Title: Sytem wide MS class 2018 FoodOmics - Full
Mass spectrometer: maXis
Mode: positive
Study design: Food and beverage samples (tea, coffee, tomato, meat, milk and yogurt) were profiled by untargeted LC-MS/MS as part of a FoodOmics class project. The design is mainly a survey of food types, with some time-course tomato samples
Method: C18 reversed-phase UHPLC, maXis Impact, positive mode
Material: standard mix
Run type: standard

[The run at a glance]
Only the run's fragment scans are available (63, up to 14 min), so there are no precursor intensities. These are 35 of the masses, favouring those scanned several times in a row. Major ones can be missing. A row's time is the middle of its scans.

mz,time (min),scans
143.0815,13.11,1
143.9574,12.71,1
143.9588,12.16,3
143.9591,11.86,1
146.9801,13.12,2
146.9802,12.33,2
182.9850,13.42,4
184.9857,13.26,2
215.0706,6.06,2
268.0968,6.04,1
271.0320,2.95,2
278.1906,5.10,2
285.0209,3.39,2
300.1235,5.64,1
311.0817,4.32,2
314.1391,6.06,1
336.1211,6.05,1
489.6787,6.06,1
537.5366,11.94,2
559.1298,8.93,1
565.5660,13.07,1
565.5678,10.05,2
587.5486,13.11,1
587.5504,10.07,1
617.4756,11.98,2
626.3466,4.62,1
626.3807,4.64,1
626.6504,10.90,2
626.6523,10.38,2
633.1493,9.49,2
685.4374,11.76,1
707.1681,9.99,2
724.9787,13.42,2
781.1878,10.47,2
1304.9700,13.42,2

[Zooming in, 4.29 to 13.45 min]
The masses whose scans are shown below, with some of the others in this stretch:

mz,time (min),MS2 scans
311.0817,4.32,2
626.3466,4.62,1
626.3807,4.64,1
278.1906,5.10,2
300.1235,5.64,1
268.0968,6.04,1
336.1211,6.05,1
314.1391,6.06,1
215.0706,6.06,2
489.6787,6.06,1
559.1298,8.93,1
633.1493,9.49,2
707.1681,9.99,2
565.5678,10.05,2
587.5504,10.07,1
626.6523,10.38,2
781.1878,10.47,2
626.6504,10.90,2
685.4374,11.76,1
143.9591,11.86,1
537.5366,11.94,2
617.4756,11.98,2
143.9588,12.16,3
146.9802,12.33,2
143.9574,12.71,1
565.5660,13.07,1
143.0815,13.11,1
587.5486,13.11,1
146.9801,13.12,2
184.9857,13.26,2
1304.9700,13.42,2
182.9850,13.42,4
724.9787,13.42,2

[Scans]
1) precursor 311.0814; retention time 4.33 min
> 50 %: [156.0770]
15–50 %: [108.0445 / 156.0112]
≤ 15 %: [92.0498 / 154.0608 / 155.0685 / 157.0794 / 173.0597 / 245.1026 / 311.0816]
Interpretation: [M+H]+ of C12H14N4O4S, probably Sulfadimethoxine, COc1cc(NS(=O)(=O)c2ccc(N)cc2)nc(OC)n1. Likely class: Benzene and substituted derivatives.
Assigned peaks:
  311.0816 precursor
  245.1026 C12H13N4O2+ (H2O2S lost)
  156.0770 C6H10N3O2+ (piece *Nc1cc(OC)nc(OC)n1)
  156.0112 C6H6NO2S+ (piece *S(=O)(=O)c1ccc(N)cc1)
  154.0608 C6H8N3O2+ (piece *Nc1cc(OC)nc(OC)n1)
  108.0445 C6H6NO+
  92.0498 C6H6N+ (piece *c1ccc(N)cc1)
Candidates for C12H14N4O4S [M+H]+, with the chance of each:
  Sulfadimethoxine, COc1cc(NS(=O)(=O)c2ccc(N)cc2)nc(OC)n1 (79%)
  sulphamoprine, COc1cc(OC)nc(NS(=O)(=O)c2ccc(N)cc2)n1 (9%)
  Sulfadoxine, COc1ncnc(NS(=O)(=O)c2ccc(N)cc2)c1OC (5%)
  something else (7%)

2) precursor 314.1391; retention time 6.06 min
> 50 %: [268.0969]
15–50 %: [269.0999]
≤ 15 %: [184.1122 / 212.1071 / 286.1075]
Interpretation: [M+H]+ of C18H19NO4, probably Coumarin 314, CCOC(=O)c1cc2cc3c4c(c2oc1=O)CCCN4CCC3. Likely class: Coumarins and derivatives.
Assigned peaks:
  286.1075 C16H16NO4+ (C2H4 lost)
  268.0969 C16H14NO3+ (C2H6O lost)
  212.1071 C14H14NO+
  184.1122 C13H14N+
Candidates for C18H19NO4 [M+H]+, with the chance of each:
  Coumarin 314, CCOC(=O)c1cc2cc3c4c(c2oc1=O)CCCN4CCC3 (89%)
  something else (11%)

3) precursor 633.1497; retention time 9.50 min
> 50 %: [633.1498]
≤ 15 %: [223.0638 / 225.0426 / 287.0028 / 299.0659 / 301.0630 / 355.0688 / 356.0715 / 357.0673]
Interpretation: Likely siloxane background ion.

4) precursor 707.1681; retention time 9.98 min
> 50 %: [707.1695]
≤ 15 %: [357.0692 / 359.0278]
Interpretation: Likely siloxane background ion. A better scan would help confirm this.

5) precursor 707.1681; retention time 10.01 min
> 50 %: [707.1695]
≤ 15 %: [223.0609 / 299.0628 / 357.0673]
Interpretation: Likely siloxane background ion. A better scan would help confirm this.

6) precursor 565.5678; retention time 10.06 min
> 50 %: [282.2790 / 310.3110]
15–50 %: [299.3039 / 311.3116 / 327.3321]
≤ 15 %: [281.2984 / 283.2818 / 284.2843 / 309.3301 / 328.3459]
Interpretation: Likely N-[2-(hexadecanoylamino)ethyl]octadecanamide, CCCCCCCCCCCCCCCCCC(=O)NCCNC(=O)CCCCCCCCCCCCCCC or a close isomer (C36H72N2O2, [M+H]+). Likely class: Fatty Acyls.
Assigned peaks:
  310.3110 C20H40NO+
  299.3039 C18H39N2O+
  282.2790 C18H36NO+

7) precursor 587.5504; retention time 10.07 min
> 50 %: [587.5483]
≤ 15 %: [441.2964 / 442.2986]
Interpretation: Comes out with scan 6, and together they fit one molecule, C36H72N2O2, as [M+H]+ there and [M+Na]+ here. That would make the ion C36H72N2NaO2+.

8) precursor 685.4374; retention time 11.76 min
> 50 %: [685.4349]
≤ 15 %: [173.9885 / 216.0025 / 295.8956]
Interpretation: Best ion formula, uncertain: C42H63NaO4P+. Another ion of the same compound would help confirm this.

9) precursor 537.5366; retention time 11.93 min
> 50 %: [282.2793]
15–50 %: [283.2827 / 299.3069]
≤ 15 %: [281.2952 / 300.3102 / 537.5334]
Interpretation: Tentatively N-[2-(hexadecanoylamino)ethyl]hexadecanamide, CCCCCCCCCCCCCCCC(=O)NCCNC(=O)CCCCCCCCCCCCCCC or a related isomer (C34H68N2O2, [M+H]+). Likely class: Fatty Acyls.
Assigned peaks:
  537.5334 precursor
  299.3069 C18H39N2O+
  282.2793 C18H36NO+
  281.2952 C18H37N2+

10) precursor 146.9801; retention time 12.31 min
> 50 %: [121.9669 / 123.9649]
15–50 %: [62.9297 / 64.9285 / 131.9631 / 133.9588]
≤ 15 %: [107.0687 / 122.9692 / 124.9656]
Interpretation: Likely inorganic or metal-containing ion.

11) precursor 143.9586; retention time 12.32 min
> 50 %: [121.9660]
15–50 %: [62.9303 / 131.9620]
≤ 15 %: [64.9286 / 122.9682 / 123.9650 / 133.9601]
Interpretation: Likely inorganic or metal-containing ion.

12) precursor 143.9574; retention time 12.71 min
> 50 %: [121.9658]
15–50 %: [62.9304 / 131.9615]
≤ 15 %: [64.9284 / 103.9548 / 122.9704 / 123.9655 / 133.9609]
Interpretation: Likely inorganic or metal-containing ion.

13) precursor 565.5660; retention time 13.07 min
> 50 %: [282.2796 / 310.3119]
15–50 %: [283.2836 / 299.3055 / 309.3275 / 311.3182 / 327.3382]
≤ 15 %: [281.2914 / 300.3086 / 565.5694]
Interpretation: Likely N-[2-(hexadecanoylamino)ethyl]octadecanamide, CCCCCCCCCCCCCCCCCC(=O)NCCNC(=O)CCCCCCCCCCCCCCC or a close isomer (C36H72N2O2, [M+H]+). Likely class: Fatty Acyls.
Assigned peaks:
  565.5694 precursor
  327.3382 C20H43N2O+
  310.3119 C20H40NO+
  309.3275 C20H41N2+
  299.3055 C18H39N2O+
  282.2796 C18H36NO+

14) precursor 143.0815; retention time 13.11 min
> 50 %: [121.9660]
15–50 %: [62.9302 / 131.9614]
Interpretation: Best ion formula, uncertain: C6H11N2O2+. Much of the strong signal is not assigned to this ion.

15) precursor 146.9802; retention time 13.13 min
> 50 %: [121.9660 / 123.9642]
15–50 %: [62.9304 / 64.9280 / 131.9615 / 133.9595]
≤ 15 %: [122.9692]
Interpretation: Likely inorganic or metal-containing ion.

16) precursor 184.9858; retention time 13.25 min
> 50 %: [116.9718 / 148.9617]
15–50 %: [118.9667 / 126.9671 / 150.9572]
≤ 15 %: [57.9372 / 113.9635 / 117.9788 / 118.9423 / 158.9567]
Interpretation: Likely inorganic or metal-containing ion.

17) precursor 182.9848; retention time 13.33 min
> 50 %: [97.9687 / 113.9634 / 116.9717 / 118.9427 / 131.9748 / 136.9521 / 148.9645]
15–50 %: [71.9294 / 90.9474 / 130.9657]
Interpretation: Likely inorganic or metal-containing ion.

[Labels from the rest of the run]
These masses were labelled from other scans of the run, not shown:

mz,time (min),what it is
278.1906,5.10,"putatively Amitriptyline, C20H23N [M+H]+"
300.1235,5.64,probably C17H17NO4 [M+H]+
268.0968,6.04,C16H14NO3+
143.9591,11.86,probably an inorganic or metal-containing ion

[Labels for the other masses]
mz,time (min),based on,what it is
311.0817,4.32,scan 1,"likely Sulfadimethoxine, C12H14N4O4S [M+H]+, often an added standard"
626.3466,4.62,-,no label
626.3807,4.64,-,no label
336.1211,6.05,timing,"probably [M+Na]+ of the molecule that gives 314.1391 (likely Coumarin 314), usually a lab contaminant"
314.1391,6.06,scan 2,"likely Coumarin 314, C18H19NO4 [M+H]+, usually a lab contaminant"
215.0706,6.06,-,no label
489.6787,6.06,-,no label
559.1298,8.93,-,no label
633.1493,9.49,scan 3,probably a siloxane background ion
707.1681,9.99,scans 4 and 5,probably a siloxane background ion
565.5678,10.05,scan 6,"likely N-[2-(hexadecanoylamino)ethyl]octadecanamide or an isomer, C36H72N2O2 [M+H]+, usually a lab contaminant"
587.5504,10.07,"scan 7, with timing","probably [M+Na]+ of the molecule that gives 565.5678 (likely N-[2-(hexadecanoylamino)ethyl]octadecanamide or an isomer), usually a lab contaminant"
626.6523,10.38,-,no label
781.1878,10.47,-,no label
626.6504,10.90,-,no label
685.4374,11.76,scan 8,tentatively C42H63NaO4P+
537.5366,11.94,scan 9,"tentatively N-[2-(hexadecanoylamino)ethyl]hexadecanamide or an isomer, C34H68N2O2 [M+H]+, usually a lab contaminant"
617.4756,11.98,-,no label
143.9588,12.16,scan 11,probably an inorganic or metal-containing ion
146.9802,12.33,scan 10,probably an inorganic or metal-containing ion
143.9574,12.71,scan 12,probably an inorganic or metal-containing ion
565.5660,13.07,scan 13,"likely N-[2-(hexadecanoylamino)ethyl]octadecanamide or an isomer, C36H72N2O2 [M+H]+, usually a lab contaminant"
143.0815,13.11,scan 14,tentatively C6H11N2O2+ (the spectrum may be mixed)
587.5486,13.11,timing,"probably [M+Na]+ of the molecule that gives 565.5660 (likely N-[2-(hexadecanoylamino)ethyl]octadecanamide or an isomer), usually a lab contaminant"
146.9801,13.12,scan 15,probably an inorganic or metal-containing ion
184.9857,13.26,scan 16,probably an inorganic or metal-containing ion
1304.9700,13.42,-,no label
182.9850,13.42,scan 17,probably an inorganic or metal-containing ion
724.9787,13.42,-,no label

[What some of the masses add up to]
- At 6.06 min, 2 masses probably come from one molecule, likely Coumarin 314 (C18H19NO4), usually a lab contaminant: 314.1391 [M+H]+ and 336.1211 [M+Na]+.
- At 10.05 min, 2 masses probably come from one molecule, likely N-[2-(hexadecanoylamino)ethyl]octadecanamide or an isomer (C36H72N2O2), usually a lab contaminant: 565.5678 [M+H]+ and 587.5504 [M+Na]+.
- At 13.07 min, 2 masses probably come from one molecule, likely N-[2-(hexadecanoylamino)ethyl]octadecanamide or an isomer (C36H72N2O2), usually a lab contaminant: 565.5660 [M+H]+ and 587.5486 [M+Na]+.